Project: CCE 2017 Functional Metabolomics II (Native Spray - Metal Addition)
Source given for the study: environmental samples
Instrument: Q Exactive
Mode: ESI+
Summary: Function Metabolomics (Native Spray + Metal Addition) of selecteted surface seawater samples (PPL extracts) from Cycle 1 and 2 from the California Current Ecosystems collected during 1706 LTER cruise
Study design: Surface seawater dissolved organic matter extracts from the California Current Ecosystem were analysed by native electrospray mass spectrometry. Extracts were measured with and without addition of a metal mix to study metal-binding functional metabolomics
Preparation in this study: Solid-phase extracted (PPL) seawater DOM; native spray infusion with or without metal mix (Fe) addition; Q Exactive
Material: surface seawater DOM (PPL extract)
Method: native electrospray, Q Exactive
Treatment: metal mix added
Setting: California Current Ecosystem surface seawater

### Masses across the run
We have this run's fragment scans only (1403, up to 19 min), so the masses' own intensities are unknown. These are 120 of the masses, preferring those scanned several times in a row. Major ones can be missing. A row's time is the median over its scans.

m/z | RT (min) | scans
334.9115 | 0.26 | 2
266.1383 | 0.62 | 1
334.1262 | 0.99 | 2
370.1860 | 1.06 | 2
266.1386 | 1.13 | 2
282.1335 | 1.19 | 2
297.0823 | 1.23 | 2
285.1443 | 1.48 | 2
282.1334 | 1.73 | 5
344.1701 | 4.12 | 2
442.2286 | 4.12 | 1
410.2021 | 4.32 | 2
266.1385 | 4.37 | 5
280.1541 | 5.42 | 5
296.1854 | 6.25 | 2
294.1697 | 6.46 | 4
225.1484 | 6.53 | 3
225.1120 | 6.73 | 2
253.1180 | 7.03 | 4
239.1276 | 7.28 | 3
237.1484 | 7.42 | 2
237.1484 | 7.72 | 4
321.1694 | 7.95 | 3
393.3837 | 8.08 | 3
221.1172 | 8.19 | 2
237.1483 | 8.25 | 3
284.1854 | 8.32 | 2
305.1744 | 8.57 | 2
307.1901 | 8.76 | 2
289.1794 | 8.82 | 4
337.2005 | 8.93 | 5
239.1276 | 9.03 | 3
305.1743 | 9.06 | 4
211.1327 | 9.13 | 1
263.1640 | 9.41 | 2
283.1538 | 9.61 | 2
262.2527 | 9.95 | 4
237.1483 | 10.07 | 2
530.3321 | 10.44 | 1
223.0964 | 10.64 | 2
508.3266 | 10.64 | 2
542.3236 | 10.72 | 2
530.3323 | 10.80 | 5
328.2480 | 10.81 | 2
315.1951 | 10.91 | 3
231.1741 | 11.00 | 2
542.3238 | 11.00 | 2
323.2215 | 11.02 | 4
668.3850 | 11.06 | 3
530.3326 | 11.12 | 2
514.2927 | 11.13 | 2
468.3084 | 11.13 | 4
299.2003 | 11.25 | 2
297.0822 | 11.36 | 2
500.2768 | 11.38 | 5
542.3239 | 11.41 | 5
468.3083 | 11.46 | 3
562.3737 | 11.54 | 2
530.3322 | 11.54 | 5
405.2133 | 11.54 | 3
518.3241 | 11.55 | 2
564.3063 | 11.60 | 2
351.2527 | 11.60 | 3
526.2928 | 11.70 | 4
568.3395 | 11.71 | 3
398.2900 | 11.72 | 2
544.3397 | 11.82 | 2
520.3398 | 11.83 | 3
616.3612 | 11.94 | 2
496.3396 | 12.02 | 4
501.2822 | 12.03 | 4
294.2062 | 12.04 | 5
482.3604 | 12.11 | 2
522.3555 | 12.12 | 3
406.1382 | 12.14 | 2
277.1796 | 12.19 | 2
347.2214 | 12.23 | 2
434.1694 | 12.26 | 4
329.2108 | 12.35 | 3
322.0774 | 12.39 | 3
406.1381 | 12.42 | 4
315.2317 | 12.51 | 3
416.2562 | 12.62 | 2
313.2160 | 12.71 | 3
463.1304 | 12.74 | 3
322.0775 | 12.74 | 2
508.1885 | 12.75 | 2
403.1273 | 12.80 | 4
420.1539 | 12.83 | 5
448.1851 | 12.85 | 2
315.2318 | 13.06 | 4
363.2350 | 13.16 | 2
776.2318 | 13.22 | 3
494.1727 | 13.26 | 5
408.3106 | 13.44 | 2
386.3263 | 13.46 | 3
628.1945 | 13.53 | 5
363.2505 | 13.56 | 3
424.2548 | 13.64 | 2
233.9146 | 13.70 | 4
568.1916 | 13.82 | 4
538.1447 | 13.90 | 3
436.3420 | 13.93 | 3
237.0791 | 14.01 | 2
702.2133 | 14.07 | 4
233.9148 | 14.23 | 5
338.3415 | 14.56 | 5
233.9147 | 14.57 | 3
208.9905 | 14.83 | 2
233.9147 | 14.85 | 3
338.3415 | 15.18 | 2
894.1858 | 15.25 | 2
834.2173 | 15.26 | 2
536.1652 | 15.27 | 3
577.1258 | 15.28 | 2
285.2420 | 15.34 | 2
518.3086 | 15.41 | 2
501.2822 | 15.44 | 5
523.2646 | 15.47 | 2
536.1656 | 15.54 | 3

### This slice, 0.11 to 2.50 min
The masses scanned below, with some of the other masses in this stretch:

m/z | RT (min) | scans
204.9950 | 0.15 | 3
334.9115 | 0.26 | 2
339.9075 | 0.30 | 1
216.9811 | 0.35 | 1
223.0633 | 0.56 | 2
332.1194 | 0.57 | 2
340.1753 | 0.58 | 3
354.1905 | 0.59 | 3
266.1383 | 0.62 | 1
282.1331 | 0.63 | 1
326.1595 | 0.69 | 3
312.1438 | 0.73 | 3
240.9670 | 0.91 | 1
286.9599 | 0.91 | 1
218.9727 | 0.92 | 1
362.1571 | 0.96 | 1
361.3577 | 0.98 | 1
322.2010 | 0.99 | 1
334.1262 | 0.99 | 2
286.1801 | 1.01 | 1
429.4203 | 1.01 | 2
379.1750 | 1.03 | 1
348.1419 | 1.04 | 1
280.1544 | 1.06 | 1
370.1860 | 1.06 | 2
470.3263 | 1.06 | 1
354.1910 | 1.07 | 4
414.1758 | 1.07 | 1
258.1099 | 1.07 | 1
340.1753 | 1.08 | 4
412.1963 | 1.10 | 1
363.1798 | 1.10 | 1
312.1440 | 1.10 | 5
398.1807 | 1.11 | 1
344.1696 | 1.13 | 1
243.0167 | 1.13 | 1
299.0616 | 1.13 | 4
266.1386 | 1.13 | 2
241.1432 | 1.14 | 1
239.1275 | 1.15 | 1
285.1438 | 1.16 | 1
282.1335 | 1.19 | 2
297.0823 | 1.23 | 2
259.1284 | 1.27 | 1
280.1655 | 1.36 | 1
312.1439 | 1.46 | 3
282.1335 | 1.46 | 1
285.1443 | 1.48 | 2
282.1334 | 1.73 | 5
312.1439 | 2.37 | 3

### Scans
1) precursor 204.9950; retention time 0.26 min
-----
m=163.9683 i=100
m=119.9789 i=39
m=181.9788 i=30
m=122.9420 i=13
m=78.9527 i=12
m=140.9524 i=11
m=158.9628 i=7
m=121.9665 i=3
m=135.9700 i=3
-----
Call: Reads as inorganic or metal-containing ion. Estimated probability 0.80.

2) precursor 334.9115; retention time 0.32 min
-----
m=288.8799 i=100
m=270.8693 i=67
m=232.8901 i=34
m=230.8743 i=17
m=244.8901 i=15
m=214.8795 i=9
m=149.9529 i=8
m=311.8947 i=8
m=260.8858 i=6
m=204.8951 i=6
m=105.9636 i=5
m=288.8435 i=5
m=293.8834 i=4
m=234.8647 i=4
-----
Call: Reads as inorganic or metal-containing ion. Estimated probability 0.80.

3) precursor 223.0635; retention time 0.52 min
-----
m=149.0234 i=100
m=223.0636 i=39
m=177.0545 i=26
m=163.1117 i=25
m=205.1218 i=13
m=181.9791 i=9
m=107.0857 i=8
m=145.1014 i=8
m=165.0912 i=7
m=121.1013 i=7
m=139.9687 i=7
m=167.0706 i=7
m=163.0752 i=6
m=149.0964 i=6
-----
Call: Fragments with one fitting formula: 107.0857 C8H11+.

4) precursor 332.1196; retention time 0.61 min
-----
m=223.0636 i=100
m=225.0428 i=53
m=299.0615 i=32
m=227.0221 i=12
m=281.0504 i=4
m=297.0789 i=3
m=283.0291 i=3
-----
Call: Reads as siloxane background ion. Estimated probability 0.95.

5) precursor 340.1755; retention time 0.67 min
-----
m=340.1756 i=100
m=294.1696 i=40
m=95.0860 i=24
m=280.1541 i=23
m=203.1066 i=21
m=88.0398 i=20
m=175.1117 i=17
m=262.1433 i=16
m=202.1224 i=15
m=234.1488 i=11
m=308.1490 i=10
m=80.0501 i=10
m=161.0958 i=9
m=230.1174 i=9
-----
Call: Likely formula C17H25NO6 ([M+H]+, ion C17H26NO6+). Estimated probability 0.88. Likely class: Carboxylic acids and derivatives.
Peaks: 80.0501: C5H6N+; 88.0398: C3H6NO2+; 95.0860: C7H11+; 161.0958: C11H13O+; 175.1117: C12H15O+; 202.1224: C13H16NO+; 203.1066: C13H15O2+; 230.1174: C14H16NO2+; 234.1488: C14H20NO2+; 340.1756: C17H26NO6+ precursor

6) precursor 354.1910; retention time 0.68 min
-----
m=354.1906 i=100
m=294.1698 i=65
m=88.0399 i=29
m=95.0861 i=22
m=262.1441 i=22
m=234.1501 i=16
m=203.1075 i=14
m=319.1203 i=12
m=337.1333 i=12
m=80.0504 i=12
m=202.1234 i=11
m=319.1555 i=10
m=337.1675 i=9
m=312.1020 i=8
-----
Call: Likely formula C18H27NO6 ([M+H]+, ion C18H28NO6+). Estimated probability 0.93.
Peaks: 80.0504: C5H6N+; 88.0399: C3H6NO2+; 95.0861: C7H11+; 202.1234: C13H16NO+; 203.1075: C13H15O2+; 234.1501: C14H20NO2+; 262.1441: C15H20NO3+; 319.1555: C18H23O5+; 354.1906: C18H28NO6+ precursor
Possible structures for C18H27NO6 [M+H]+ (probability): COC(=O)CC1C(C(C)=CC=CC(C)C(=O)OC)CNC1C(=O)OC (in silico), p=14%; something else, p=86%

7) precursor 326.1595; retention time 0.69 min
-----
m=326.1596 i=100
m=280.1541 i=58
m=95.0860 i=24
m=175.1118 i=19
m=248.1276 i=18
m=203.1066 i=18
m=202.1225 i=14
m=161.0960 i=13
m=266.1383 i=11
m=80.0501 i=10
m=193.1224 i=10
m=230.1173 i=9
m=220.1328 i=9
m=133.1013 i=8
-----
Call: Likely formula C16H23NO6 ([M+H]+, ion C16H24NO6+). Estimated probability 0.96. Likely class: Carboxylic acids and derivatives.
Peaks: 80.0501: C5H6N+; 95.0860: C7H11+; 161.0960: C11H13O+; 175.1118: C12H15O+; 193.1224: C12H17O2+; 202.1225: C13H16NO+; 203.1066: C13H15O2+; 230.1173: C14H16NO2+; 326.1596: C16H24NO6+ precursor
Possible structures for C16H23NO6 [M+H]+ (probability): COC(=O)C(C)C=CC=C(C)C1CNC(C(=O)O)C1CC(=O)O (in silico), p=8%; CC(=CC=CC(C)(C)C(=O)O)C1CNC(C(=O)O)C1CC(=O)O, p=4%; COC(=O)C1NCC(C(C)=CC=CC(C)C(=O)O)C1CC(=O)O (in silico), p=3%; COC(=O)CC1C(C(C)=CC=CC(C)C(=O)O)CNC1C(=O)O (in silico), p=3%; something else, p=82%

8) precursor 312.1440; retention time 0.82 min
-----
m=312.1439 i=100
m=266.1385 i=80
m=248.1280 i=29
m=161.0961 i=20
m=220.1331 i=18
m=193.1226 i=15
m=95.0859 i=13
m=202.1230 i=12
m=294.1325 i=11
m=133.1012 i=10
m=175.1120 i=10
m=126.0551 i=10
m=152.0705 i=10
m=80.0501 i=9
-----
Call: Likely formula C15H21NO6 ([M+H]+, ion C15H22NO6+). Estimated probability 0.97. Likely class: Carboxylic acids and derivatives.
Peaks: 80.0501: C5H6N+; 95.0859: C7H11+; 126.0551: C6H8NO2+; 152.0705: C8H10NO2+; 161.0961: C11H13O+; 175.1120: C12H15O+; 193.1226: C12H17O2+; 202.1230: C13H16NO+; 220.1331: C13H18NO2+; 248.1280: C14H18NO3+; 312.1439: C15H22NO6+ precursor
Possible structures for C15H21NO6 [M+H]+ (probability): Domoic acid, CC(=CC=CC(C)C(=O)O)C1CNC(C(=O)O)C1CC(=O)O, p=49%; something else, p=51%

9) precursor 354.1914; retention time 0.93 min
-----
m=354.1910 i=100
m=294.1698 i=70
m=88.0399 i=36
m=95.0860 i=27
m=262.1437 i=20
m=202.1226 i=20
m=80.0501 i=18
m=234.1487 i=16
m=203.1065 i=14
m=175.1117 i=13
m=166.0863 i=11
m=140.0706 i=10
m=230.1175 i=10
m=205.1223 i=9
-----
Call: Likely formula C18H27NO6 ([M+H]+, ion C18H28NO6+). Estimated probability 0.97.
Peaks: 80.0501: C5H6N+; 88.0399: C3H6NO2+; 95.0860: C7H11+; 140.0706: C7H10NO2+; 166.0863: C9H12NO2+; 175.1117: C12H15O+; 202.1226: C13H16NO+; 203.1065: C13H15O2+; 205.1223: C13H17O2+; 234.1487: C14H20NO2+; 262.1437: C15H20NO3+; 354.1910: C18H28NO6+ precursor
Possible structures for C18H27NO6 [M+H]+ (probability): COC(=O)CC1C(C(C)=CC=CC(C)C(=O)OC)CNC1C(=O)OC (in silico), p=14%; something else, p=86%

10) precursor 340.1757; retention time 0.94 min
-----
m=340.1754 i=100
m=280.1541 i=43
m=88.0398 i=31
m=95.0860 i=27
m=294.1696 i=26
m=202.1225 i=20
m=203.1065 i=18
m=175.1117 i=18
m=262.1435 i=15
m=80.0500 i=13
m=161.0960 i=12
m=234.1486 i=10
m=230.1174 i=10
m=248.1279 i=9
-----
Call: Likely formula C17H25NO6 ([M+H]+, ion C17H26NO6+). Estimated probability 0.90. Likely class: Carboxylic acids and derivatives.
Peaks: 80.0500: C5H6N+; 88.0398: C3H6NO2+; 95.0860: C7H11+; 161.0960: C11H13O+; 175.1117: C12H15O+; 202.1225: C13H16NO+; 203.1065: C13H15O2+; 230.1174: C14H16NO2+; 234.1486: C14H20NO2+; 340.1754: C17H26NO6+ precursor

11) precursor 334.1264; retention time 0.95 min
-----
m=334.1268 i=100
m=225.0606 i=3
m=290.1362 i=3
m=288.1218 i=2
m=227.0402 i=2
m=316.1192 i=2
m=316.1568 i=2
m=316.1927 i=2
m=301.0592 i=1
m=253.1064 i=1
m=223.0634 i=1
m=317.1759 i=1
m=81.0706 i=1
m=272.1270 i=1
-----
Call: Likely formula C15H21NO6 ([M+Na]+, ion C15H21NNaO6+). Estimated probability 0.84.
Peaks: 81.0706: C6H9+; 253.1064: C11H18NaO5+; 272.1270: C14H19NNaO3+; 288.1218: C14H19NNaO4+; 290.1362: C14H21NNaO4+; 334.1268: C15H21NNaO6+ precursor
Possible structures for C15H21NO6 [M+Na]+ (probability): Domoic acid, CC(=CC=CC(C)C(=O)O)C1CNC(C(=O)O)C1CC(=O)O, p=28%; something else, p=72%

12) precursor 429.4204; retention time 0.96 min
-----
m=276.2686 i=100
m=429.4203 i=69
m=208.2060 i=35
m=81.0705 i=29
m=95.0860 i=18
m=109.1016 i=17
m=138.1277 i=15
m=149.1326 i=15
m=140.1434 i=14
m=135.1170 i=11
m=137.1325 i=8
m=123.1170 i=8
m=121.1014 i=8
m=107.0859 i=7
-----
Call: Tentatively CC(C)=CCNCCCCN(CC=C(C)C)CC1C(C)=CCC2C(C)(C)CCCC12C or a related isomer (C29H52N2, [M+H]+). Estimated probability 0.51.
Peaks: 81.0705: C6H9+; 95.0860: C7H11+; 107.0859: C8H11+; 109.1016: C8H13+; 123.1170: C9H15+; 135.1170: C10H15+; 137.1325: C10H17+; 138.1277: C9H16N+; 140.1434: C9H18N+; 149.1326: C11H17+; 208.2060: C14H26N+; 276.2686: C19H34N+; 429.4203: C29H53N2+ precursor
Possible structures for C29H52N2 [M+H]+ (probability): CC(C)=CCNCCCCN(CC=C(C)C)CC1C(C)=CCC2C(C)(C)CCCC12C, p=19%; CC(C)=CCCC(C)=CCCC(C)=CCNCCCCNCC=C(C)CCC=C(C)C (in silico), p=10%; something else, p=71%

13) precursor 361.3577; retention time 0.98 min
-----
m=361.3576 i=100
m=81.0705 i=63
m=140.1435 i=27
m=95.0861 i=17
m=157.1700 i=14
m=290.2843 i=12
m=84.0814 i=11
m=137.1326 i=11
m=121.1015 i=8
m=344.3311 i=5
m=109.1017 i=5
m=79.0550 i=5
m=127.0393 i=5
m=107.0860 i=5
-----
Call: Likely formula C24H44N2 ([M+H]+, ion C24H45N2+). Estimated probability 0.96.
Peaks: 79.0550: C6H7+; 81.0705: C6H9+; 84.0814: C5H10N+; 95.0861: C7H11+; 107.0860: C8H11+; 109.1017: C8H13+; 137.1326: C10H17+; 140.1435: C9H18N+; 157.1700: C9H21N2+; 290.2843: C20H36N+; 344.3311: C24H42N+; 361.3576: C24H45N2+ precursor
Possible structures for C24H44N2 [M+H]+ (probability): CC(C)=CCCC(C)=CCCC(C)=CCN(CC=C(C)C)CCCCN (in silico), p=21%; something else, p=79%

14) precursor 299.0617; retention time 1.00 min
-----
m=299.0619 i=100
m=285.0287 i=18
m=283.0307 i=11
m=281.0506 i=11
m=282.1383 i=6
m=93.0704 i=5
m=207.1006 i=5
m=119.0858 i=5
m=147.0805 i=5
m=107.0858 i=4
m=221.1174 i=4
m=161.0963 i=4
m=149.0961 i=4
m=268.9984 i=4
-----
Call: Fragments with one fitting formula: 93.0704 C7H9+.

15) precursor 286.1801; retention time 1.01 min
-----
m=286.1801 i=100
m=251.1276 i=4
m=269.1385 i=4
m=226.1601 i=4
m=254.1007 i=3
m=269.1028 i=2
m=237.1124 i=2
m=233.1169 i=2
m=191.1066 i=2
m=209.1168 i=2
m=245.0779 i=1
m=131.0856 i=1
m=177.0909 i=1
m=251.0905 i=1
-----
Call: Best ion formula, uncertain: C18H24NO2+.

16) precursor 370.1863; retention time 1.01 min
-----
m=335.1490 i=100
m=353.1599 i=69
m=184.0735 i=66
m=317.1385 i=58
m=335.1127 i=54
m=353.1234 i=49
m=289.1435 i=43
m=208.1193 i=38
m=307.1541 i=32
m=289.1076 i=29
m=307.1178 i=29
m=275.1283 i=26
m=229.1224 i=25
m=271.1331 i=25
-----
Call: Formula candidates: C18H28NO7+, score 0.78. Under C18H28NO7+: peaks explained: 353.1599 C18H25O7+, 335.1490 C18H23O6+, 317.1385 C18H21O5+, 307.1541 C17H23O5+, 307.1178 C16H19O6+, 289.1435 C17H21O4+, 289.1076 C16H17O5+, 275.1283 C16H19O4+, 271.1331 C17H19O3+, 229.1224 C15H17O2+, 208.1193 C8H18NO5+.

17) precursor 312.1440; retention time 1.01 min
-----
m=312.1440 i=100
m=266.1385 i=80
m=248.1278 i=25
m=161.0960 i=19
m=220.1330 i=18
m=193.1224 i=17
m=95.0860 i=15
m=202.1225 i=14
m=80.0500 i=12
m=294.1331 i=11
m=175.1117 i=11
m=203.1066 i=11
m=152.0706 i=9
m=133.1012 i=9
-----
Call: [M+H]+ of C15H21NO6; best candidate, uncertain: Domoic acid, CC(=CC=CC(C)C(=O)O)C1CNC(C(=O)O)C1CC(=O)O. Estimated probability 0.50. Likely class: Carboxylic acids and derivatives.
Peaks: 80.0500: C5H6N+; 95.0860: C7H11+; 152.0706: C8H10NO2+; 161.0960: C11H13O+; 175.1117: C12H15O+; 193.1224: C12H17O2+; 202.1225: C13H16NO+; 203.1066: C13H15O2+; 220.1330: C13H18NO2+; 312.1440: C15H22NO6+ precursor
Possible structures for C15H21NO6 [M+H]+ (probability): Domoic acid, CC(=CC=CC(C)C(=O)O)C1CNC(C(=O)O)C1CC(=O)O, p=50%; something else, p=50%

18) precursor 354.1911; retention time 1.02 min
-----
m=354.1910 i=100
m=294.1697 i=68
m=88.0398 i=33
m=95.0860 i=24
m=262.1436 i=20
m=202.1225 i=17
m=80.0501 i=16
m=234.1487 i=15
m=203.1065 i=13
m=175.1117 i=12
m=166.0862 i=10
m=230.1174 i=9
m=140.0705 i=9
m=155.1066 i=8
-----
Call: Likely formula C18H27NO6 ([M+H]+, ion C18H28NO6+). Estimated probability 0.97.
Peaks: 80.0501: C5H6N+; 88.0398: C3H6NO2+; 95.0860: C7H11+; 140.0705: C7H10NO2+; 155.1066: C9H15O2+; 166.0862: C9H12NO2+; 175.1117: C12H15O+; 202.1225: C13H16NO+; 203.1065: C13H15O2+; 234.1487: C14H20NO2+; 354.1910: C18H28NO6+ precursor
Possible structures for C18H27NO6 [M+H]+ (probability): COC(=O)CC1C(C(C)=CC=CC(C)C(=O)OC)CNC1C(=O)OC (in silico), p=14%; something else, p=86%

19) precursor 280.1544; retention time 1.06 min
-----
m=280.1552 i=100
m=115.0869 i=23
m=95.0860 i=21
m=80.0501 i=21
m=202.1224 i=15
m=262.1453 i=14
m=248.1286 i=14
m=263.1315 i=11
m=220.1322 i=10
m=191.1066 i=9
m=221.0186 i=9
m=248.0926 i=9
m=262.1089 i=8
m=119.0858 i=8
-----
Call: Ion formula C15H22NO4+; adduct and structure open. May be an in-source fragment. Estimated probability 1.00.
Peaks: 80.0501: C5H6N+; 95.0860: C7H11+; 119.0858: C9H11+; 191.1066: C12H15O2+; 202.1224: C13H16NO+; 248.1286: C14H18NO3+; 262.1453: C15H20NO3+; 280.1552: C15H22NO4+ precursor

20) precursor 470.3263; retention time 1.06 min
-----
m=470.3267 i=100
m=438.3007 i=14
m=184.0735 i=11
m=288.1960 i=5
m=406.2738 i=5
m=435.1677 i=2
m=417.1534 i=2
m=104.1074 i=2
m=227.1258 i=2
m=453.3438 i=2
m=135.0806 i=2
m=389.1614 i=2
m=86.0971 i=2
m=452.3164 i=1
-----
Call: Formula C29H43NO4 ([M+H]+), rings plus double bonds: 9. No structure assigned.
Peaks: 86.0971: C5H12N+; 104.1074: C5H14NO+; 135.0806: C9H11O+; 288.1960: C18H26NO2+; 438.3007: C28H40NO3+; 452.3164: C29H42NO3+; 470.3267: C29H44NO4+ precursor

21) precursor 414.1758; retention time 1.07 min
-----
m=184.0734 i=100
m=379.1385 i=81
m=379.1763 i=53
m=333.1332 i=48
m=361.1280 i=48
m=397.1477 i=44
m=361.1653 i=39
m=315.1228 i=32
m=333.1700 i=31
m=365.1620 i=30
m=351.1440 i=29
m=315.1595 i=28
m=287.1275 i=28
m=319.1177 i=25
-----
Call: Unknown.

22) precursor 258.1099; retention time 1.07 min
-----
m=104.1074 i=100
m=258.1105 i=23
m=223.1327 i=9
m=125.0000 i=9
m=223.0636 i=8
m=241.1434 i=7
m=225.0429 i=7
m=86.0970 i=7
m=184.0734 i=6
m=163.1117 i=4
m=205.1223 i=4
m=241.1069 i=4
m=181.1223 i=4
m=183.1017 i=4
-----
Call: Ion formula C8H21NO6P+; adduct and structure open. Estimated probability 0.97. Likely class: Glycerophospholipids. A better scan would help confirm this.
Peaks: 86.0970: C5H12N+; 104.1074: C5H14NO+; 125.0000: C2H6O4P+; 184.0734: C5H15NO4P+; 258.1105: C8H21NO6P+ precursor

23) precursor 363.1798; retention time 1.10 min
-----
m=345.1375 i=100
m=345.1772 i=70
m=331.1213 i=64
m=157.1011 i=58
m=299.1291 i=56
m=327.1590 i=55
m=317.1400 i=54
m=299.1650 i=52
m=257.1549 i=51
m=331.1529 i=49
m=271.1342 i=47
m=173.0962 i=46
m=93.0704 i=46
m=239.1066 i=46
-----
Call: Likely formula C20H26O6 ([M+H]+, ion C20H27O6+). Estimated probability 0.84.
Peaks: 93.0704: C7H9+; 157.1011: C12H13+; 173.0962: C12H13O+; 257.1549: C17H21O2+; 271.1342: C17H19O3+; 299.1291: C18H19O4+; 299.1650: C19H23O3+; 317.1400: C18H21O5+; 327.1590: C20H23O4+

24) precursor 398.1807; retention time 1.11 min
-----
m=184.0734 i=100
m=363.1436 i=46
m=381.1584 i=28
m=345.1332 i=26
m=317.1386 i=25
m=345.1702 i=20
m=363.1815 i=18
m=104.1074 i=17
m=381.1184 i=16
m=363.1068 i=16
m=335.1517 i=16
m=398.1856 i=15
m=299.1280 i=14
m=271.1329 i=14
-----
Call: Fragments with one fitting formula: 104.1074 C5H14NO+. Often a marker: 104.1074 (choline); isomers are possible.

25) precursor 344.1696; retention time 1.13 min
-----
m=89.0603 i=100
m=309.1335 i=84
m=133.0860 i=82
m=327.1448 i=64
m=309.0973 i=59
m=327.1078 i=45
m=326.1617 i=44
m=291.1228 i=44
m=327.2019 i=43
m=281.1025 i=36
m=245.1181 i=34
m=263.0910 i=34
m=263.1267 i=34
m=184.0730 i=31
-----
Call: The ion is best explained as C16H26NO7+.
Peaks: 89.0603: C4H9O2+; 245.1181: C15H17O3+; 281.1025: C14H17O6+; 291.1228: C16H19O5+; 309.1335: C16H21O6+; 326.1617: C16H24NO6+; 327.1448: C16H23O7+

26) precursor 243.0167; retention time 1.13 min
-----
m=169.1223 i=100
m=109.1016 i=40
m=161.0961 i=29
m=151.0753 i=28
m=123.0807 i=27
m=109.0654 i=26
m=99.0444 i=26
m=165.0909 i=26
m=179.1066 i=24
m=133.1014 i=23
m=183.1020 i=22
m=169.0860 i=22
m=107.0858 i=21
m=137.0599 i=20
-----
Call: Fragments with one fitting formula: 99.0444 C5H7O2+.

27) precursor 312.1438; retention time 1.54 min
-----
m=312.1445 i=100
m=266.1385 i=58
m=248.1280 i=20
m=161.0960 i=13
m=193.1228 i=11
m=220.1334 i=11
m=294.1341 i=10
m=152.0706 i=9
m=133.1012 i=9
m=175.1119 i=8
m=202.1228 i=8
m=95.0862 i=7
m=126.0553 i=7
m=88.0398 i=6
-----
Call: Likely formula C15H21NO6 ([M+H]+, ion C15H22NO6+). Estimated probability 0.97. Likely class: Carboxylic acids and derivatives.
Peaks: 88.0398: C3H6NO2+; 95.0862: C7H11+; 126.0553: C6H8NO2+; 152.0706: C8H10NO2+; 161.0960: C11H13O+; 175.1119: C12H15O+; 193.1228: C12H17O2+; 202.1228: C13H16NO+; 220.1334: C13H18NO2+; 248.1280: C14H18NO3+; 294.1341: C15H20NO5+; 312.1445: C15H22NO6+ precursor
Possible structures for C15H21NO6 [M+H]+ (probability): Domoic acid, CC(=CC=CC(C)C(=O)O)C1CNC(C(=O)O)C1CC(=O)O, p=49%; something else, p=51%

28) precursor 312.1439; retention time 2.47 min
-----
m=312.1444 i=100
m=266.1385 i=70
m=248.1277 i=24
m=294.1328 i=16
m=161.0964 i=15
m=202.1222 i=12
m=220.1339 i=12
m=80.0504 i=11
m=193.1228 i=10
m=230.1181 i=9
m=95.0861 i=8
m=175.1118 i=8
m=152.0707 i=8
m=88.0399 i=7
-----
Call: Likely formula C15H21NO6 ([M+H]+, ion C15H22NO6+).

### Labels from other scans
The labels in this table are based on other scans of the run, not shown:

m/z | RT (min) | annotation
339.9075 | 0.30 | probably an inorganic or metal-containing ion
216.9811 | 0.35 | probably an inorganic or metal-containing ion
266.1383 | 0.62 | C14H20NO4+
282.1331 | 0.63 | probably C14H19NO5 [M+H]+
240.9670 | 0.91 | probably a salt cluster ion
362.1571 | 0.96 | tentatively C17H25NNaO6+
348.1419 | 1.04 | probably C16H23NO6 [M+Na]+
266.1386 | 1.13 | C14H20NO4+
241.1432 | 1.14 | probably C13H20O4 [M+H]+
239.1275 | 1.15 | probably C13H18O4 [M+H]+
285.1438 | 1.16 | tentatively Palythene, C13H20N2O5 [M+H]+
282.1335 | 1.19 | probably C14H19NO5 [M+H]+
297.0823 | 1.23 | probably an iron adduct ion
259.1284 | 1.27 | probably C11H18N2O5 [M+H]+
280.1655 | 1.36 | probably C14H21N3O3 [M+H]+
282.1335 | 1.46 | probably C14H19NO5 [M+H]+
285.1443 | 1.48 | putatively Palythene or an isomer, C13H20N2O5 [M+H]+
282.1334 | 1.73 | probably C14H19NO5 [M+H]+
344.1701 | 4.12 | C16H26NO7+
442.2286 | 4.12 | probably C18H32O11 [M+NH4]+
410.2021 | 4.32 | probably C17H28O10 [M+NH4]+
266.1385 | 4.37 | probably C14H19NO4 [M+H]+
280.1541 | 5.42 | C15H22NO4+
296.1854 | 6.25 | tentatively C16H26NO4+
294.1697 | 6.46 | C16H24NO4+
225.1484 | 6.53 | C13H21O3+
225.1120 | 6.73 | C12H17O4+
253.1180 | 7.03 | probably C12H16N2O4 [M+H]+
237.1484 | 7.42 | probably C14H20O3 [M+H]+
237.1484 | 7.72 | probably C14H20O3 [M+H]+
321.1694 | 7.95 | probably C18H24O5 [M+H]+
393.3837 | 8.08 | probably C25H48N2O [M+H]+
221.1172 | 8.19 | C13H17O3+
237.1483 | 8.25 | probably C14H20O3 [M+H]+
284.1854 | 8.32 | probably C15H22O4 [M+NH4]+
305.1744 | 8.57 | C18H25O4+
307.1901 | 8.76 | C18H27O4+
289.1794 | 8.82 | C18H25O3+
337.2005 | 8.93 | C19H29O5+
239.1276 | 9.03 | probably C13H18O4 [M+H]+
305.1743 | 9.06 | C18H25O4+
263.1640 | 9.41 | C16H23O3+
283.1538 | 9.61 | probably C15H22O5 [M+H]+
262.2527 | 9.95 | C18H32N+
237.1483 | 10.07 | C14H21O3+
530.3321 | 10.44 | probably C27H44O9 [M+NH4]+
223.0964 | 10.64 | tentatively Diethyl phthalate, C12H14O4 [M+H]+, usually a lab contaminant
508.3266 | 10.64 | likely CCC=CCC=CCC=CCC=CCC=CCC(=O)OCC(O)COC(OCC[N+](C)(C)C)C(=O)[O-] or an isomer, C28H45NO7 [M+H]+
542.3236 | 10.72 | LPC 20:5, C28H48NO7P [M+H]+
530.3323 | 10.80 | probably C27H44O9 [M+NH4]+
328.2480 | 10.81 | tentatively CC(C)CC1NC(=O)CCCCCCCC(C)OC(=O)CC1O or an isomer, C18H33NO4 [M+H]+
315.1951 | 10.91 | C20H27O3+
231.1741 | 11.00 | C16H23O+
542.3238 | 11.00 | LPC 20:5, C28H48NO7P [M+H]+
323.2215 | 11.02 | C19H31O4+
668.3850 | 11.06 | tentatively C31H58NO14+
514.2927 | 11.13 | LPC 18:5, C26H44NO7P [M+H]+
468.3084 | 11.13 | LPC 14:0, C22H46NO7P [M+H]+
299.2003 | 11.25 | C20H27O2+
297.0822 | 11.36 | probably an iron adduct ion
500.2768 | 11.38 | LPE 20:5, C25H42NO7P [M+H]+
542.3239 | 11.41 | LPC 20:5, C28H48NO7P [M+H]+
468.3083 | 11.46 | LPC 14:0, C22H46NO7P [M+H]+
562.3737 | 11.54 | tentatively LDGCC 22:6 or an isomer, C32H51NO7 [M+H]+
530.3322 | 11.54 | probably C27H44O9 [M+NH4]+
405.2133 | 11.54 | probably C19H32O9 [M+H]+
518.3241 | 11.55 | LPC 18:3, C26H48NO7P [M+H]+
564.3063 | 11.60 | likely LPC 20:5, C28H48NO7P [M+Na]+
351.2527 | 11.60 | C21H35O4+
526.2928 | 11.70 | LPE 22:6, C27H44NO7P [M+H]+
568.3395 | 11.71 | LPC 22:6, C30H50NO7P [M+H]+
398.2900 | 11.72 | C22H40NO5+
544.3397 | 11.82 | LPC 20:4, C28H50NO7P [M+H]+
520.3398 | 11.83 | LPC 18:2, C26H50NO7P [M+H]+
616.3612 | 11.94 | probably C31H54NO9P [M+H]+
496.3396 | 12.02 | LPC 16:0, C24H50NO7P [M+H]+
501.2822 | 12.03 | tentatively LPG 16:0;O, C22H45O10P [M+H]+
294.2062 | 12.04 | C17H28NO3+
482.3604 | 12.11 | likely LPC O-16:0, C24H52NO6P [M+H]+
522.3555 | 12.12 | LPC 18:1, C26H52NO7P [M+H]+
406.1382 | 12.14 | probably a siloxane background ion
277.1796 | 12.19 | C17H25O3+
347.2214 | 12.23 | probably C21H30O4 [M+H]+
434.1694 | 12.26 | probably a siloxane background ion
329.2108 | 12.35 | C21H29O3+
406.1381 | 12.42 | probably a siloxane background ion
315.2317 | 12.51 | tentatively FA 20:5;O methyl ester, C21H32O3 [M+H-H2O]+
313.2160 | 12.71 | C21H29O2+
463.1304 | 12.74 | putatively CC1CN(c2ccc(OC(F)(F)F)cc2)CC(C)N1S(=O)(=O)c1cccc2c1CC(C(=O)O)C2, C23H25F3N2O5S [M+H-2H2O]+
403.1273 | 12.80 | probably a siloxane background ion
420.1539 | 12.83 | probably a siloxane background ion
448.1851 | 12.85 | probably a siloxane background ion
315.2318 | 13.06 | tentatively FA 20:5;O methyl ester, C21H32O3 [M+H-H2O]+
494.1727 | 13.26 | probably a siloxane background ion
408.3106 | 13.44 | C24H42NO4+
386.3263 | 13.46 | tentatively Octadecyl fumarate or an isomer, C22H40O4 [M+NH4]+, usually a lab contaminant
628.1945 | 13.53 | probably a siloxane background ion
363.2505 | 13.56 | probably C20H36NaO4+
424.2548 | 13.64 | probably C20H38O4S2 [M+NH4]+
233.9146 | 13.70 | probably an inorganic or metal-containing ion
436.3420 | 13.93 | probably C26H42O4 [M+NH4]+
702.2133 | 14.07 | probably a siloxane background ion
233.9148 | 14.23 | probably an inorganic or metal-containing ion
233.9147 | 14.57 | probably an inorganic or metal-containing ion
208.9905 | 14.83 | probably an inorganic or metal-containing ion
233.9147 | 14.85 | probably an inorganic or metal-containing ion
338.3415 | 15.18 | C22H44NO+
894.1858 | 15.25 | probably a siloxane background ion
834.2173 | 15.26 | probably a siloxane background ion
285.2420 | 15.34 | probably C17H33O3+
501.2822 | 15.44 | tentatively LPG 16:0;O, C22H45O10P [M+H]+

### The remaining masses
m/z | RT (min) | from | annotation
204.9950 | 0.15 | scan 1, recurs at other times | probably an inorganic or metal-containing ion (perhaps background, or a peak's tail)
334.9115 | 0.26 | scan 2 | probably an inorganic or metal-containing ion
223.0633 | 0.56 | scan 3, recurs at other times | unknown (perhaps background, or a peak's tail)
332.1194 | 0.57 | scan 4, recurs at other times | probably a siloxane background ion (perhaps background, or a peak's tail)
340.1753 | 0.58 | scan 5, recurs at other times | probably C17H25NO6 [M+H]+ (perhaps background, or a peak's tail)
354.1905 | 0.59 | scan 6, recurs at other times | probably C18H27NO6 [M+H]+ (perhaps background, or a peak's tail)
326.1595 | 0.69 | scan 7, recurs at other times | probably C16H23NO6 [M+H]+ (perhaps background, or a peak's tail)
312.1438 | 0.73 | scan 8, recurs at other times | probably C15H21NO6 [M+H]+ (perhaps background, or a peak's tail)
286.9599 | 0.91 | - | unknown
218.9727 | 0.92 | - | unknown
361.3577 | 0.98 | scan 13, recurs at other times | probably C24H44N2 [M+H]+ (perhaps background, or a peak's tail)
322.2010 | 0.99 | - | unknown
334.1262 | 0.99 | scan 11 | probably C15H21NO6 [M+Na]+
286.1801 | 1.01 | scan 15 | tentatively C18H24NO2+
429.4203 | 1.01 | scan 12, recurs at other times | tentatively CC(C)=CCNCCCCN(CC=C(C)C)CC1C(C)=CCC2C(C)(C)CCCC12C or an isomer, C29H52N2 [M+H]+ (perhaps background, or a peak's tail)
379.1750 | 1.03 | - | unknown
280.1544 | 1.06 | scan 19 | C15H22NO4+
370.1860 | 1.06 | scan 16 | unknown
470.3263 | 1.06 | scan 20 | probably C29H43NO4 [M+H]+
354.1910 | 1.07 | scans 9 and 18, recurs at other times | probably C18H27NO6 [M+H]+ (perhaps background, or a peak's tail)
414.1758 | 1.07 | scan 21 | unknown
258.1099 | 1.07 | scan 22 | probably C8H21NO6P+
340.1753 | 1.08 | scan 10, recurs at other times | probably C17H25NO6 [M+H]+ (perhaps background, or a peak's tail)
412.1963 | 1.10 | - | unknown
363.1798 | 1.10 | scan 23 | probably C20H26O6 [M+H]+
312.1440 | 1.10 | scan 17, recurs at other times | tentatively Domoic acid, C15H21NO6 [M+H]+ (perhaps background, or a peak's tail)
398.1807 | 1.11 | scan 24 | unknown
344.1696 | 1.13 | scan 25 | C16H26NO7+
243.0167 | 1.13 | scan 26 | unknown
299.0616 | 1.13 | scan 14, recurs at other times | unknown (perhaps background, or a peak's tail)
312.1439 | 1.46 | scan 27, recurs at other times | probably C15H21NO6 [M+H]+ (perhaps background, or a peak's tail)
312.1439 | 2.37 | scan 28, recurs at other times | probably C15H21NO6 [M+H]+ (perhaps background, or a peak's tail)
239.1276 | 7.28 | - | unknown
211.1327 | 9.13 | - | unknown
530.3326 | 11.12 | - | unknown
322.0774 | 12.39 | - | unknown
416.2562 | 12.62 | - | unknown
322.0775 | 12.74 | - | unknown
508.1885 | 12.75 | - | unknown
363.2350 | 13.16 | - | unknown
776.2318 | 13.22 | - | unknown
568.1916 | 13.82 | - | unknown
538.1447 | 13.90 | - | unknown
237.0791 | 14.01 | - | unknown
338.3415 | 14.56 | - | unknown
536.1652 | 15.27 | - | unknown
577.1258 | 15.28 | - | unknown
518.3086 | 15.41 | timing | probably [M+NH4]+ of the molecule that gives 501.2822 (tentatively LPG 16:0;O)
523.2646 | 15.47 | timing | probably [M+Na]+ of the molecule that gives 501.2822 (tentatively LPG 16:0;O)
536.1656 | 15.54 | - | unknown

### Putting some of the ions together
- At 15.44 min, 3 masses probably come from one molecule, tentatively LPG 16:0;O (C22H45O10P): 501.2822 [M+H]+, 523.2646 [M+Na]+ and 518.3086 [M+NH4]+.